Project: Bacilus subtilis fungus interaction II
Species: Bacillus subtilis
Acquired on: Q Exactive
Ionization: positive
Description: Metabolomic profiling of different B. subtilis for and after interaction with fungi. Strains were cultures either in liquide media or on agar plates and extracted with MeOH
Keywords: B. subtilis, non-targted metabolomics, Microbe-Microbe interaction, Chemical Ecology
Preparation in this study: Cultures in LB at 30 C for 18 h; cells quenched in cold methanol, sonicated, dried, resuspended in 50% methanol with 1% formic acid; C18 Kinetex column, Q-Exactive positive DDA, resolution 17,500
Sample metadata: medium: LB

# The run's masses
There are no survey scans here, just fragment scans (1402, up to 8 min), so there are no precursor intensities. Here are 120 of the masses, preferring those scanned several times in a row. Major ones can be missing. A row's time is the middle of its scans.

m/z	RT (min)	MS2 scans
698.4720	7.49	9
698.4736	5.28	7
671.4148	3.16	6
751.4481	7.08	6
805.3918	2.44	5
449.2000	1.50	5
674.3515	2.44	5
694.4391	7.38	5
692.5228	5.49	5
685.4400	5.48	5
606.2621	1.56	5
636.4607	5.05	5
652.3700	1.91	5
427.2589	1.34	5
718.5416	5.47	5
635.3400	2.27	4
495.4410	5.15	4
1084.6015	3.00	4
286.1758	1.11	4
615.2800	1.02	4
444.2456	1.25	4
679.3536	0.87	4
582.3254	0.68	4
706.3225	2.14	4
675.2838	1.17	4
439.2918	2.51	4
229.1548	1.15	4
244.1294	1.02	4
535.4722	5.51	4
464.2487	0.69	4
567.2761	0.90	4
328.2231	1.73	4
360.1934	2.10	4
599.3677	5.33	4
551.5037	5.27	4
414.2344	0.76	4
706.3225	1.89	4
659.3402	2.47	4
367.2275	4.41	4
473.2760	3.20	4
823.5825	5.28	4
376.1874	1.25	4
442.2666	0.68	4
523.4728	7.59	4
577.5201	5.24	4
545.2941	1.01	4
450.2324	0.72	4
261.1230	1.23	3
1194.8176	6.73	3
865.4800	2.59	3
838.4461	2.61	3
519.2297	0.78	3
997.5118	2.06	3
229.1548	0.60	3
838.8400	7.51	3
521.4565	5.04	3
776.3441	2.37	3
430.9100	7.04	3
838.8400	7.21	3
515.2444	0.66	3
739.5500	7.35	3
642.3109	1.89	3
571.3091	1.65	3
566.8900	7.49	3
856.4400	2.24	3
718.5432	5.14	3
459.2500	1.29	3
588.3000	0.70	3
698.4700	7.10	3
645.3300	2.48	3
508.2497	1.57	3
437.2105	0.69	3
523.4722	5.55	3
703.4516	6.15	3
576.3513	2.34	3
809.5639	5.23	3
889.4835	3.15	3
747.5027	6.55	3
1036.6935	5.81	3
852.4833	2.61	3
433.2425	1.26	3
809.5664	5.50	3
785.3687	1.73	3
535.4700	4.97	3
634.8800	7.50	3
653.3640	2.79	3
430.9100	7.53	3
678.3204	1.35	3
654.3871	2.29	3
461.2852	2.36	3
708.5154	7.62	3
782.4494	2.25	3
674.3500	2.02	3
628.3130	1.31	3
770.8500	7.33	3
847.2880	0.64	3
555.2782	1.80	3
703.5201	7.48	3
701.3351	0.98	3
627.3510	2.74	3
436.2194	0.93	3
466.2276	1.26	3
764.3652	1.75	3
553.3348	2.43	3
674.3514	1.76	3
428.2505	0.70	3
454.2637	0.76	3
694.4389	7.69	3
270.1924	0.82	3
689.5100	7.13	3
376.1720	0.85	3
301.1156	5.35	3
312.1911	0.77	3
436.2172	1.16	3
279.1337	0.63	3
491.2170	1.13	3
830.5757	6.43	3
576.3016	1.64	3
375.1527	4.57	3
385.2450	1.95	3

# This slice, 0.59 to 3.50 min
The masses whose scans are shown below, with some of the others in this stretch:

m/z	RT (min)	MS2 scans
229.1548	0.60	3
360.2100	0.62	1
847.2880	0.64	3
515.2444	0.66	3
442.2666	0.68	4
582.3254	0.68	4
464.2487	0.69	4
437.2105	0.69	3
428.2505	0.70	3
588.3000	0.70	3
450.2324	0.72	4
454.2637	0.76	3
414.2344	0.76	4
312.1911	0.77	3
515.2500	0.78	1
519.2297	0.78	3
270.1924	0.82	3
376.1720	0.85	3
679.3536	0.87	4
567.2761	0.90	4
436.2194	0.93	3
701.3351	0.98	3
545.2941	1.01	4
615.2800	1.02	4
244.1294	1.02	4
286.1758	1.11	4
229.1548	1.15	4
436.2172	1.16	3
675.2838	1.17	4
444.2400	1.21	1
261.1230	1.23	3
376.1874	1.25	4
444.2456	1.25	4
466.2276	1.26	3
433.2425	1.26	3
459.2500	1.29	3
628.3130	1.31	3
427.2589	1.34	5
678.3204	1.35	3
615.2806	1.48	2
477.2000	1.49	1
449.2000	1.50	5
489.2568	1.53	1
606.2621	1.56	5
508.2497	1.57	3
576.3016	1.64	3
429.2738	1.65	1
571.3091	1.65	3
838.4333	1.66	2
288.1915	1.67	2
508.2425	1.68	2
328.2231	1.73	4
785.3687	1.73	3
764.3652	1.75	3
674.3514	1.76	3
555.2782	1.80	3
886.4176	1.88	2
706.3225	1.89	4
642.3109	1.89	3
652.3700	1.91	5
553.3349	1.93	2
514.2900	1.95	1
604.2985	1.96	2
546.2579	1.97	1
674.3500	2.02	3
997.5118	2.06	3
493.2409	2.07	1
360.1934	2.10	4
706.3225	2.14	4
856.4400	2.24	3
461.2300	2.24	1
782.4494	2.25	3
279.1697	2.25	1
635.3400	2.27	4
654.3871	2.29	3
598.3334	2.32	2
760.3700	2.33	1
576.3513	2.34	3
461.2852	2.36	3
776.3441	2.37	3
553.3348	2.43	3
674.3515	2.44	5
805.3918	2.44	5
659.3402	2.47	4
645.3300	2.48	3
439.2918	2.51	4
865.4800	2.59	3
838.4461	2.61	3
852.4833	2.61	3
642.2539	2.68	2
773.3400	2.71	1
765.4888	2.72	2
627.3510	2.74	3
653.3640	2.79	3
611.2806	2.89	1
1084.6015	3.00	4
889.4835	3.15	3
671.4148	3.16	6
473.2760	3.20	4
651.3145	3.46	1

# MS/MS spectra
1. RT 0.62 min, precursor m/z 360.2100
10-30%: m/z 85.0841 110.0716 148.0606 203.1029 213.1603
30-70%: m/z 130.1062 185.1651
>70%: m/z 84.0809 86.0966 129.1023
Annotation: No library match. No confident formula. Small ions: 129.1023 C6H13N2O+, 110.0716 C5H8N3+, 86.0966 C5H12N+, 84.0809 C5H10N+. Commonly read as 86.0966 (leucine or isoleucine immonium), 84.0809 (lysine or pipecolate immonium), though other structures fit.

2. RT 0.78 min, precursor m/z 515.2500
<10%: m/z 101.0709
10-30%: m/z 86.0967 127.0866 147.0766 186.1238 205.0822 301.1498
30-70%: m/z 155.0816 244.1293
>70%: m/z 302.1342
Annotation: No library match. Ranked ion formulas (unconfirmed): C26H35N4O7+ 0.09. Small ions: 155.0816 C7H11N2O2+, 147.0766 C5H11N2O3+, 127.0866 C6H11N2O+, 101.0709 C4H9N2O+, 86.0967 C5H12N+.

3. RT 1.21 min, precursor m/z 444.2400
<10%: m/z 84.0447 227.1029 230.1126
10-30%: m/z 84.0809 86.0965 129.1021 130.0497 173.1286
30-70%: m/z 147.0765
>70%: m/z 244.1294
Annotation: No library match. No confident formula. Small ions: 173.1286 C8H17N2O2+, 147.0765 C5H11N2O3+, 130.0497 C5H8NO3+, 86.0965 C5H12N+, 84.0809 C5H10N+, 84.0447 C4H6NO+.

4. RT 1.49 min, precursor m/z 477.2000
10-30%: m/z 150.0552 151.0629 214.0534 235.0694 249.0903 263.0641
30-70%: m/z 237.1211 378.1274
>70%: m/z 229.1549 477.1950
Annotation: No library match. No confident formula.

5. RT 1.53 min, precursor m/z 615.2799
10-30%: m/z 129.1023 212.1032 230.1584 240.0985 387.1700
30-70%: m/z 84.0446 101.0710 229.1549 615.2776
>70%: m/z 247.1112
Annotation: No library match. No confident formula. Small ions: 129.1023 C6H13N2O+, 101.0710 C4H9N2O+, 84.0446 C4H6NO+. Commonly read as 84.0446 (glutamate or glutamine fragment), though other structures fit.

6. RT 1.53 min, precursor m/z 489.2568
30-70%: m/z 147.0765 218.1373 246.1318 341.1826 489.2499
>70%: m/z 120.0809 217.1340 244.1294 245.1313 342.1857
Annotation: Possibly a dimer of the ion at 245.1313. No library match. No confident formula. Small ions: 147.0765 C5H11N2O3+, 120.0809 C8H10N+. Commonly read as 120.0809 (phenylalanine immonium), though other structures fit.

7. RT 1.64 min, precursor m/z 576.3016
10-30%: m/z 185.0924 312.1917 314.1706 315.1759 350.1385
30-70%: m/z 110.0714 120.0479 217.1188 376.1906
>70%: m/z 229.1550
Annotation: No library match. No confident formula. Small ions: 110.0714 C5H8N3+. Commonly read as 110.0714 (histidine immonium), though other structures fit.

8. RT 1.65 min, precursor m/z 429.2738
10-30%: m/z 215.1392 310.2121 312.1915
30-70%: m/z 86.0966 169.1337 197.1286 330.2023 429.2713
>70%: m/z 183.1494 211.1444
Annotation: Ion formula probably C20H37N4O6+. Confidence 0.77. Likely class: Polypeptides.
Peak formulas, by exact mass:
- 429.2713: C20H37N4O6+ (precursor)
- 330.2023: C15H28N3O5+ (C5H9NO lost)
- 312.1915: C15H26N3O4+
- 310.2121: C16H28N3O3+
- 215.1392: C10H19N2O3+
- 211.1444: C11H19N2O2+
- 197.1286: C10H17N2O2+
- 183.1494: C10H19N2O+
- 169.1337: C9H17N2O+
- 86.0966: C5H12N+

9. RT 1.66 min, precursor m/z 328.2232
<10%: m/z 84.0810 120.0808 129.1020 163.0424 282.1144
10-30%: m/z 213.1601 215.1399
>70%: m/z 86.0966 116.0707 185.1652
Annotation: Ion C16H30N3O4+, likely [M+H]+ of C16H29N3O4; structure open. Confidence 0.96. Likely class: Carboxylic acids and derivatives.
Peak formulas, by exact mass:
- 215.1399: C10H19N2O3+
- 213.1601: C11H21N2O2+
- 185.1652: C10H21N2O+
- 120.0808: C8H10N+
- 116.0707: C5H10NO2+
- 86.0966: C5H12N+
- 84.0810: C5H10N+
Ranked candidates for C16H29N3O4 [M+H]+:
- Ile-Val-Pro, CCC(C)C(N)C(=O)NC(C(=O)N1CCCC1C(=O)O)C(C)C (0.10)
- Val-Ile-Pro, CCC(C)C(NC(=O)C(N)C(C)C)C(=O)N1CCCC1C(=O)O (0.08)
- Leu-Val-Pro, CC(C)CC(N)C(=O)NC(C(=O)N1CCCC1C(=O)O)C(C)C (0.06)
- Val-Leu-Pro, CC(C)CC(NC(=O)C(N)C(C)C)C(=O)N1CCCC1C(=O)O (0.04)
- none of these (0.72)

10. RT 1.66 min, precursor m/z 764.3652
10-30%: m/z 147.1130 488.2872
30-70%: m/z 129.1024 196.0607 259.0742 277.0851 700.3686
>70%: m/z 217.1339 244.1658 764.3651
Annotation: Ion C35H54N7O10S+, likely [M+H]+ of C35H53N7O10S; structure open. This scan alone may not settle the call. Confidence 0.80.
Peak formulas, by exact mass:
- 764.3651: C35H54N7O10S+ (precursor)
- 244.1658: C11H22N3O3+
- 217.1339: C13H17N2O+
- 147.1130: C6H15N2O2+
- 129.1024: C6H13N2O+
Ranked candidates for C35H53N7O10S [M+H]+:
- CS(=O)CCC(NC(=O)C(N)CCC(=O)O)C(=O)N1CCCC1C(=O)NC(Cc1ccccc1)C(=O)N1CCCC1C(=O)NC(CCCCN)C(=O)O (in silico) (0.17)
- none of these (0.83)

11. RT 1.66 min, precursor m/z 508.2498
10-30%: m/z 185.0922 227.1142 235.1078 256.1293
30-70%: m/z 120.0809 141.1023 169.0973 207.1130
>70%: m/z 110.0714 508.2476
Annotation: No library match. No confident formula. Small ions: 169.0973 C8H13N2O2+, 141.1023 C7H13N2O+, 120.0809 C8H10N+, 110.0714 C5H8N3+. Commonly read as 120.0809 (phenylalanine immonium), 110.0714 (histidine immonium), though other structures fit.

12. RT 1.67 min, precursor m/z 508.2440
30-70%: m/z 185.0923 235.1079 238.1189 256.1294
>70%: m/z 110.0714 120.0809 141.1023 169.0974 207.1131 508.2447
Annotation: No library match. No confident formula. Small ions: 169.0974 C8H13N2O2+, 141.1023 C7H13N2O+, 120.0809 C8H10N+, 110.0714 C5H8N3+. Commonly read as 120.0809 (phenylalanine immonium), 110.0714 (histidine immonium), though other structures fit.

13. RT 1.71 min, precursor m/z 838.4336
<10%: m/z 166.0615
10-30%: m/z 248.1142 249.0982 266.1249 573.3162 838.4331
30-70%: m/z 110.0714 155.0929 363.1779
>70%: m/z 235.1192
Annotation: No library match. No confident formula. Small ions: 155.0929 C6H11N4O+, 110.0714 C5H8N3+. Commonly read as 110.0714 (histidine immonium), though other structures fit.

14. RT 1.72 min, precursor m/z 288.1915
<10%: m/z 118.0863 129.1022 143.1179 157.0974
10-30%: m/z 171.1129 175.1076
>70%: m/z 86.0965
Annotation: [M+H]+ of C13H25N3O4; a weak lead is Ile-Gly-Val, CCC(C)C(N)C(=O)NCC(=O)NC(C(=O)O)C(C)C or something close to it. Confidence 0.57.
Peak formulas, by exact mass:
- 175.1076: C7H15N2O3+
- 171.1129: C8H15N2O2+
- 143.1179: C7H15N2O+
- 129.1022: C6H13N2O+
- 118.0863: C5H12NO2+
- 86.0965: C5H12N+

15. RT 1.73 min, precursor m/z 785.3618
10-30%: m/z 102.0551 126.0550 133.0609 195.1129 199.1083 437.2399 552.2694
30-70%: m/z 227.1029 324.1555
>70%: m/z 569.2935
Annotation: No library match. No confident formula. Small ions: 126.0550 C6H8NO2+, 102.0551 C4H8NO2+.

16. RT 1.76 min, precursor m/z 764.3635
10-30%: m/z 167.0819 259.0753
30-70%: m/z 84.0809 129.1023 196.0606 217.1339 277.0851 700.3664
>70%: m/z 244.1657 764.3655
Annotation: Ion C35H54N7O10S+, likely [M+H]+ of C35H53N7O10S; structure open. Confidence 0.75.
Peak formulas, by exact mass:
- 764.3655: C35H54N7O10S+ (precursor)
- 700.3664: C34H50N7O9+ (CH4OS lost)
- 244.1657: C11H22N3O3+
- 217.1339: C13H17N2O+
- 167.0819: C8H11N2O2+
- 129.1023: C6H13N2O+
- 84.0809: C5H10N+

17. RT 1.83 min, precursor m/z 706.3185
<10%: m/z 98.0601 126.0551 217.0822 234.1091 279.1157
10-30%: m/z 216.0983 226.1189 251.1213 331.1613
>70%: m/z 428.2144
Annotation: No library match. No confident formula. Small ions: 126.0551 C6H8NO2+, 98.0601 C5H8NO+.

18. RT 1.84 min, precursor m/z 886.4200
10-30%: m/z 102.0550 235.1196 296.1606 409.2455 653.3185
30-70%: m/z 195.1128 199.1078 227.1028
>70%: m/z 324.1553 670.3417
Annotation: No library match. No confident formula. Small ions: 102.0550 C4H8NO2+.

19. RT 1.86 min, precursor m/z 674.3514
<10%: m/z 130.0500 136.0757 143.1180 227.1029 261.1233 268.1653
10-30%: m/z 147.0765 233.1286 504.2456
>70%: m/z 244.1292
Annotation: Ion C30H49N7NaO9+, likely [M+Na]+ of C30H49N7O9; structure open. Confidence 0.88. Likely class: Polypeptides. Another ion of the same compound would help confirm this.
Peak formulas, by exact mass:
- 261.1233: C14H17N2O3+
- 233.1286: C13H17N2O2+
- 147.0765: C5H11N2O3+
- 130.0500: C5H8NO3+

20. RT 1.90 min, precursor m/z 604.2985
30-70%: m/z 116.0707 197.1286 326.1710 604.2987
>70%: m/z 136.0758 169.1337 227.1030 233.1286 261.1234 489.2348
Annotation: Likely beta-casochemotide-1, CC(C)C(NC(=O)C1CCCN1C(=O)C(N)Cc1ccc(O)cc1)C(=O)NC(CCC(=O)O)C(=O)N1CCCC1C(=O)O or a close isomer (C29H41N5O9, [M+H]+). Confidence 0.79. Likely class: Polypeptides.
Peak formulas, by exact mass:
- 604.2987: C29H42N5O9+ (precursor)
- 489.2348: C24H33N4O7+
- 326.1710: C15H24N3O5+
- 261.1234: C14H17N2O3+
- 233.1286: C13H17N2O2+
- 227.1030: C10H15N2O4+
- 197.1286: C10H17N2O2+
- 169.1337: C9H17N2O+
- 136.0758: C8H10NO+
- 116.0707: C5H10NO2+

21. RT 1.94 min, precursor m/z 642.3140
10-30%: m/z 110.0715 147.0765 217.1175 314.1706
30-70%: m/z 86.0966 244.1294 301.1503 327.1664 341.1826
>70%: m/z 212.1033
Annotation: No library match. No confident formula. Small ions: 147.0765 C5H11N2O3+, 110.0715 C5H8N3+, 86.0966 C5H12N+. Commonly read as 110.0715 (histidine immonium), 86.0966 (leucine or isoleucine immonium), though other structures fit.

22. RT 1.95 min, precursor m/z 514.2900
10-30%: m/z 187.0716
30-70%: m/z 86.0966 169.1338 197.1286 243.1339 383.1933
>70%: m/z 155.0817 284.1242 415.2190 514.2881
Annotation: Ion C23H40N5O8+, likely [M+H]+ of C23H39N5O8; structure open. Confidence 0.94.
Peak formulas, by exact mass:
- 514.2881: C23H40N5O8+ (precursor)
- 415.2190: C18H31N4O7+ (C5H9NO lost)
- 383.1933: C17H27N4O6+
- 284.1242: C12H18N3O5+
- 243.1339: C11H19N2O4+
- 197.1286: C10H17N2O2+
- 187.0716: C7H11N2O4+
- 169.1338: C9H17N2O+
- 155.0817: C7H11N2O2+
- 86.0966: C5H12N+

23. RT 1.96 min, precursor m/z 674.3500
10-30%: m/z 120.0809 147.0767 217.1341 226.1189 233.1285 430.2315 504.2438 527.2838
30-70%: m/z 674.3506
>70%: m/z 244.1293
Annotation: [M+H]+ of C32H47N7O9; a weak lead is CC(N)C(=O)NC(C(=O)N1CCCC1C(=O)NC(Cc1ccc(O)cc1)C(=O)N1CCCC1C(=O)NC(CCC(N)=O)C(=O)O)C(C)C or something close to it. Confidence 0.50.
Peak formulas, by exact mass:
- 674.3506: C32H48N7O9+ (precursor)
- 527.2838: C23H39N6O8+
- 244.1293: C10H18N3O4+
- 233.1285: C13H17N2O2+
- 226.1189: C10H16N3O3+
- 217.1341: C13H17N2O+
- 147.0767: C5H11N2O3+
- 120.0809: C8H10N+

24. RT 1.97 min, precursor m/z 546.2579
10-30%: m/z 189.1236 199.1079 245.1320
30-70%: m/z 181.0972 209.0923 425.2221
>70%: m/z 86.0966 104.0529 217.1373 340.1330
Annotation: Ion C23H40N5O8S+, likely [M+H]+ of C23H39N5O8S; structure open. Confidence 0.99. Likely class: Polypeptides.
Peak formulas, by exact mass:
- 340.1330: C15H22N3O4S+
- 217.1373: C10H21N2OS+
- 209.0923: C10H13N2O3+
- 199.1079: C9H15N2O3+
- 189.1236: C8H17N2O3+
- 181.0972: C9H13N2O2+
- 104.0529: C4H10NS+
- 86.0966: C5H12N+
Ranked candidates for C23H39N5O8S [M+H]+:
- CSCCC(NC(=O)C1CCCN1C(=O)C(N)CCC(=O)O)C(=O)NC(CC(C)C)C(=O)NCC(=O)O (in silico) (0.12)
- CCC(C)C(NC(=O)C(CCSC)NC(=O)C1CCCN1C(=O)C(N)CCC(=O)O)C(=O)NCC(=O)O (in silico) (0.04)
- none of these (0.84)

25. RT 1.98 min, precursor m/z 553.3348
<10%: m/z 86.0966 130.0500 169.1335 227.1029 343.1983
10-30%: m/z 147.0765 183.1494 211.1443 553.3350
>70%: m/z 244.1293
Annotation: [M+H]+ of C26H44N6O7; a weak lead is CC(C)CC(N)C(=O)N1CCCC1C(=O)NC(C(=O)N1CCCC1C(=O)NC(CCC(N)=O)C(=O)O)C(C)C or something close to it. Confidence 0.54.
Peak formulas, by exact mass:
- 553.3350: C26H45N6O7+ (precursor)
- 244.1293: C10H18N3O4+
- 227.1029: C10H15N2O4+
- 211.1443: C11H19N2O2+
- 183.1494: C10H19N2O+
- 147.0765: C5H11N2O3+
- 130.0500: C5H8NO3+
- 86.0966: C5H12N+

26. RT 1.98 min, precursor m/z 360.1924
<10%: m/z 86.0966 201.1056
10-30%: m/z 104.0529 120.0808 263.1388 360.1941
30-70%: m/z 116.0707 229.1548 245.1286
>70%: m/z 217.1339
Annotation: Likely Pro-Phe-Pro, O=C(NC(Cc1ccccc1)C(=O)N1CCCC1C(=O)O)C1CCCN1 or a close isomer (C19H25N3O4, [M+H]+). Confidence 0.75. Likely class: Polypeptides.
Peak formulas, by exact mass:
- 360.1941: C19H26N3O4+ (precursor)
- 263.1388: C14H19N2O3+ (C5H7NO lost)
- 245.1286: C14H17N2O2+
- 229.1548: C11H21N2O3+
- 217.1339: C13H17N2O+
- 120.0808: C8H10N+
- 116.0707: C5H10NO2+
- 86.0966: C5H12N+

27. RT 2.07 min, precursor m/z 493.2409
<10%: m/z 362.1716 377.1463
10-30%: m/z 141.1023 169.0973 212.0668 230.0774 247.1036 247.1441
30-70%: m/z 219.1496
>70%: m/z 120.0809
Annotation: Ion C22H33N6O7+, likely [M+H]+ of C22H32N6O7; structure open. Confidence 0.98. Likely class: Polypeptides.
Peak formulas, by exact mass:
- 377.1463: C17H21N4O6+
- 362.1716: C18H24N3O5+
- 247.1441: C14H19N2O2+
- 247.1036: C8H15N4O5+
- 230.0774: C8H12N3O5+
- 219.1496: C13H19N2O+
- 212.0668: C8H10N3O4+
- 169.0973: C8H13N2O2+
- 141.1023: C7H13N2O+
- 120.0809: C8H10N+

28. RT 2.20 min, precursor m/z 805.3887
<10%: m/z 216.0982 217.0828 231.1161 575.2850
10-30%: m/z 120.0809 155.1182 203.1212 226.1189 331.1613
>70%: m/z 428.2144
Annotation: Ion C37H57N8O10S+, likely [M+H]+ of C37H56N8O10S; structure open. Confidence 0.88.
Peak formulas, by exact mass:
- 226.1189: C10H16N3O3+
- 216.0982: C8H14N3O4+
- 203.1212: C9H19N2OS+
- 155.1182: C8H15N2O+
- 120.0809: C8H10N+

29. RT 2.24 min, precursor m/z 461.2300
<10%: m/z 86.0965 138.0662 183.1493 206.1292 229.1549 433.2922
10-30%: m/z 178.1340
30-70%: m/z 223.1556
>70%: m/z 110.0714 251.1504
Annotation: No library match. Ranked ion formulas (unconfirmed): C25H29N6O3+ 0.20. Small ions: 138.0662 C6H8N3O+, 110.0714 C5H8N3+, 86.0965 C5H12N+. Commonly read as 110.0714 (histidine immonium), though other structures fit.

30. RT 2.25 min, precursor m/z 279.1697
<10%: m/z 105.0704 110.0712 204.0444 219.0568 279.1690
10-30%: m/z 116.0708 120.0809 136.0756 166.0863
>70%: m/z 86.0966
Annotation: [M+H]+ of C15H22N2O3; a weak lead is H-Leu-Phe-OH, CC(C)CC(N)C(=O)NC(Cc1ccccc1)C(=O)O or something close to it. Confidence 0.51.
Peak formulas, by exact mass:
- 279.1690: C15H23N2O3+ (precursor)
- 166.0863: C9H12NO2+
- 136.0756: C8H10NO+
- 120.0809: C8H10N+
- 116.0708: C5H10NO2+
- 86.0966: C5H12N+

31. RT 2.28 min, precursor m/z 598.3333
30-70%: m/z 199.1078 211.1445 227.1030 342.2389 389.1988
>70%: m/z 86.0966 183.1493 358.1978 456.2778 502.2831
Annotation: Ion C28H45N7NaO6+, likely [M+Na]+ of C28H45N7O6; structure open. Confidence 0.87. Likely class: Polypeptides. This scan alone may not settle the call.
Peak formulas, by exact mass:
- 456.2778: C19H39N5NaO6+
- 227.1030: C10H15N2O4+
- 211.1445: C11H19N2O2+
- 199.1078: C9H15N2O3+
- 183.1493: C10H19N2O+
- 86.0966: C5H12N+

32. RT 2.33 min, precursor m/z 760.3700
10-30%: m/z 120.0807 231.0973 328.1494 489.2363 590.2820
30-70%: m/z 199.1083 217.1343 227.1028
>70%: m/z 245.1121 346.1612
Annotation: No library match. No confident formula. Small ions: 120.0807 C8H10N+. Commonly read as 120.0807 (phenylalanine immonium), though other structures fit.

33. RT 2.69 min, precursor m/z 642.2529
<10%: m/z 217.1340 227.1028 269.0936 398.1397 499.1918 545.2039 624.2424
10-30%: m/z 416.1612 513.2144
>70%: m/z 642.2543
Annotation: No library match. No confident formula. Neutral losses: H2O to 624.2424.

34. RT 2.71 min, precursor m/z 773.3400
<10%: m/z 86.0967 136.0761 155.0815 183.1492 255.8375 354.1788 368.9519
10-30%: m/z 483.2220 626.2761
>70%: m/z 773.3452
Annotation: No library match. No confident formula. Small ions: 136.0761 C8H10NO+, 86.0967 C5H12N+. Commonly read as 136.0761 (tyrosine immonium), 86.0967 (leucine or isoleucine immonium), though other structures fit.

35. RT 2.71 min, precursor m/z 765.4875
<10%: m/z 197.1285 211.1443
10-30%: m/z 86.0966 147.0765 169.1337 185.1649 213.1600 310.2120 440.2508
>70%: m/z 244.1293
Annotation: Ion C37H65N8O9+, likely [M+H]+ of C37H64N8O9; structure open. Confidence 0.76.
Peak formulas, by exact mass:
- 440.2508: C20H34N5O6+
- 310.2120: C16H28N3O3+
- 244.1293: C10H18N3O4+
- 213.1600: C11H21N2O2+
- 211.1443: C11H19N2O2+
- 197.1285: C10H17N2O2+
- 185.1649: C10H21N2O+
- 169.1337: C9H17N2O+
- 147.0765: C5H11N2O3+
- 86.0966: C5H12N+

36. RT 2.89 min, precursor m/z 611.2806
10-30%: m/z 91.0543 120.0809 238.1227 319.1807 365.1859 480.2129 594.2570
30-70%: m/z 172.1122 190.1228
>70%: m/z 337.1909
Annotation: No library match. Ranked ion formulas (unconfirmed): C29H43N2O12+ 0.50. Small ions: 172.1122 C12H14N+, 120.0809 C8H10N+, 91.0543 C7H7+. Commonly read as 120.0809 (phenylalanine immonium), though other structures fit.

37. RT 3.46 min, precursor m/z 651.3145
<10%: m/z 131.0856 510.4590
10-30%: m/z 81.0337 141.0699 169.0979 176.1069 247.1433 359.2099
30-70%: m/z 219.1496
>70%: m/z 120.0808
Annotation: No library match. No confident formula. Small ions: 141.0699 C11H9+, 131.0856 C10H11+, 120.0808 C8H10N+, 81.0337 C5H5O+. Commonly read as 120.0808 (phenylalanine immonium), though other structures fit.

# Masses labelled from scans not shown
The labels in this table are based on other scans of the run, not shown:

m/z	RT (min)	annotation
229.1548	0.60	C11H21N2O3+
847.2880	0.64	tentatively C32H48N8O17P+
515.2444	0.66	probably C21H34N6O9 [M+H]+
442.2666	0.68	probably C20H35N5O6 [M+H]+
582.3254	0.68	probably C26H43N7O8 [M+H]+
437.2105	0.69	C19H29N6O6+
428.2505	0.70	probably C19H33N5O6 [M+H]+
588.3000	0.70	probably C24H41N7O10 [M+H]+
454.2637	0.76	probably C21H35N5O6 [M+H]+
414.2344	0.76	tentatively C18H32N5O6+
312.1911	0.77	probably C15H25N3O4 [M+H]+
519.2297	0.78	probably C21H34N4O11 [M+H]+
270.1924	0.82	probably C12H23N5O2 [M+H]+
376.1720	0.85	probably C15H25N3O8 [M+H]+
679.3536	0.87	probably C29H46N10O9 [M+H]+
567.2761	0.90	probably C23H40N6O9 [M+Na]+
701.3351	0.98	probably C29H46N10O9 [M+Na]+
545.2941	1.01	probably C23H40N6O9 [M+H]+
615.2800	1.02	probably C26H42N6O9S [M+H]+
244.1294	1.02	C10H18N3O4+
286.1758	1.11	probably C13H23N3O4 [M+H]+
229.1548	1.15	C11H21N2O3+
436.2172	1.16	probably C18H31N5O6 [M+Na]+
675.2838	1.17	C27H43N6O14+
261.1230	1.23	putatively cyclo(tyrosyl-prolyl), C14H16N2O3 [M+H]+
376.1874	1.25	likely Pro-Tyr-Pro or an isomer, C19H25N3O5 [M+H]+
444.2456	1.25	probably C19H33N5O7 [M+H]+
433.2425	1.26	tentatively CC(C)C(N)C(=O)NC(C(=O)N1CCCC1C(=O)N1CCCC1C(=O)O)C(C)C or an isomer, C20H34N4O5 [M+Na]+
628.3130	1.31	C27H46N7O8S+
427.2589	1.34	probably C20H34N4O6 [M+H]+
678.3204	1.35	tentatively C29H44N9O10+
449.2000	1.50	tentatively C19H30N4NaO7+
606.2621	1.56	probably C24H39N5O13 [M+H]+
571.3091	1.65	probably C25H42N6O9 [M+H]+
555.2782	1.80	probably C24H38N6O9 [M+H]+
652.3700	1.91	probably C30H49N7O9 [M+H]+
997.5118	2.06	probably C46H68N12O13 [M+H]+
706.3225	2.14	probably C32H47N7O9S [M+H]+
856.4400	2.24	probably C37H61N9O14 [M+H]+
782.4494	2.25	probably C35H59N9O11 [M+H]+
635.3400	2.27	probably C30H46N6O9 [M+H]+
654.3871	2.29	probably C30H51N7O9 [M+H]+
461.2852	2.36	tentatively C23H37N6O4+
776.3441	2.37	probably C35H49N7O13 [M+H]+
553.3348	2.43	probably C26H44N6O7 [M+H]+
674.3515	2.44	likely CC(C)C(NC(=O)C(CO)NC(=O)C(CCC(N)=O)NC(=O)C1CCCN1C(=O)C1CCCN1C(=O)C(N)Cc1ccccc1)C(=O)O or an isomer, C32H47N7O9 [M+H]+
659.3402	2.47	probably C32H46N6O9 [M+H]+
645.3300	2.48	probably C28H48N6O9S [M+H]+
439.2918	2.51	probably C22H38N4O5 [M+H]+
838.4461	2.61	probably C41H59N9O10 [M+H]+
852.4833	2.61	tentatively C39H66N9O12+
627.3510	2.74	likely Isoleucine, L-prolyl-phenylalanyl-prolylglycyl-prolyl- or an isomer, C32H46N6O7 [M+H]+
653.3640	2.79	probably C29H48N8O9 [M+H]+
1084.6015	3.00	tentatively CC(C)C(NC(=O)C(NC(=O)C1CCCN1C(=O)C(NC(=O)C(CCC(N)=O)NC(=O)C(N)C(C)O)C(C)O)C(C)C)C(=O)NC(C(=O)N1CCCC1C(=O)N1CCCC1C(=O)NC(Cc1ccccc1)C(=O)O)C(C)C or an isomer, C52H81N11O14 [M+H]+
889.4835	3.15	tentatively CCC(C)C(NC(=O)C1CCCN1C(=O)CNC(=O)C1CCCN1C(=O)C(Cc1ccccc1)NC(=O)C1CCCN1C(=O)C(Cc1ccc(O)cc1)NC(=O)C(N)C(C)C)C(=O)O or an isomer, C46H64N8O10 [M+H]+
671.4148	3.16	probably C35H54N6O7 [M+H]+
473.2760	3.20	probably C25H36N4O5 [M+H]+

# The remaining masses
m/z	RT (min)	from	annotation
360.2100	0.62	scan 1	unknown
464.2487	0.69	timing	probably [M+Na]+ of the molecule that gives 442.2666 (C20H35N5O6)
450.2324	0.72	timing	probably [M+Na]+ of the molecule that gives 428.2505 (C19H33N5O6)
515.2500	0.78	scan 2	unknown
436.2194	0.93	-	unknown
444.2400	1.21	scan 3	unknown
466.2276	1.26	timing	probably [M+Na]+ of the molecule that gives 444.2456 (C19H33N5O7)
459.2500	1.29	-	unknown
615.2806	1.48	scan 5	unknown
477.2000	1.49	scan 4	unknown
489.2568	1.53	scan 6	unknown
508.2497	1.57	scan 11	unknown
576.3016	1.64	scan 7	unknown
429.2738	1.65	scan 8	tentatively C20H37N4O6+
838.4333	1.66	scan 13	unknown
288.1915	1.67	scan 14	tentatively Ile-Gly-Val or an isomer, C13H25N3O4 [M+H]+
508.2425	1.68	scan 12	unknown
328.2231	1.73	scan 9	probably C16H29N3O4 [M+H]+
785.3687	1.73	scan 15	unknown
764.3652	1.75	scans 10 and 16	probably C35H53N7O10S [M+H]+
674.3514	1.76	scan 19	probably C30H49N7O9 [M+Na]+
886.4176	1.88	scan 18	unknown
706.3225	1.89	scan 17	unknown
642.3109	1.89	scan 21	unknown
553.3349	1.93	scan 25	tentatively CC(C)CC(N)C(=O)N1CCCC1C(=O)NC(C(=O)N1CCCC1C(=O)NC(CCC(N)=O)C(=O)O)C(C)C or an isomer, C26H44N6O7 [M+H]+
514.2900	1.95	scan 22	probably C23H39N5O8 [M+H]+
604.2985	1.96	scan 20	likely beta-casochemotide-1 or an isomer, C29H41N5O9 [M+H]+
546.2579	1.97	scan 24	probably C23H39N5O8S [M+H]+
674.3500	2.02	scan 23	tentatively CC(N)C(=O)NC(C(=O)N1CCCC1C(=O)NC(Cc1ccc(O)cc1)C(=O)N1CCCC1C(=O)NC(CCC(N)=O)C(=O)O)C(C)C or an isomer, C32H47N7O9 [M+H]+
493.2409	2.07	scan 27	probably C22H32N6O7 [M+H]+
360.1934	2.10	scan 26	likely Pro-Phe-Pro or an isomer, C19H25N3O4 [M+H]+
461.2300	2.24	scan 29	unknown
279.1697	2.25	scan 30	tentatively H-Leu-Phe-OH or an isomer, C15H22N2O3 [M+H]+
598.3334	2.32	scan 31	probably C28H45N7O6 [M+Na]+
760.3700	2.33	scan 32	unknown
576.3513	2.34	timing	probably [M+H]+ of the molecule that gives 598.3334 (C28H45N7O6)
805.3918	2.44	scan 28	probably C37H56N8O10S [M+H]+
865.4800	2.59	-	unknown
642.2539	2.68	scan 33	unknown
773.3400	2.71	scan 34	unknown
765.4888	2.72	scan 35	probably C37H64N8O9 [M+H]+
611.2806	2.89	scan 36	unknown
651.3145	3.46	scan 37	unknown

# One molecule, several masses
- At 0.68 min, 2 masses probably come from one molecule, C20H35N5O6: 442.2666 [M+H]+ and 464.2487 [M+Na]+.
- At 0.70 min, 2 masses probably come from one molecule, C19H33N5O6: 428.2505 [M+H]+ and 450.2324 [M+Na]+.
- At 1.25 min, 2 masses probably come from one molecule, C19H33N5O7: 444.2456 [M+H]+ and 466.2276 [M+Na]+.
- At 2.32 min, 2 masses probably come from one molecule, C28H45N7O6: 598.3334 [M+Na]+ and 576.3513 [M+H]+.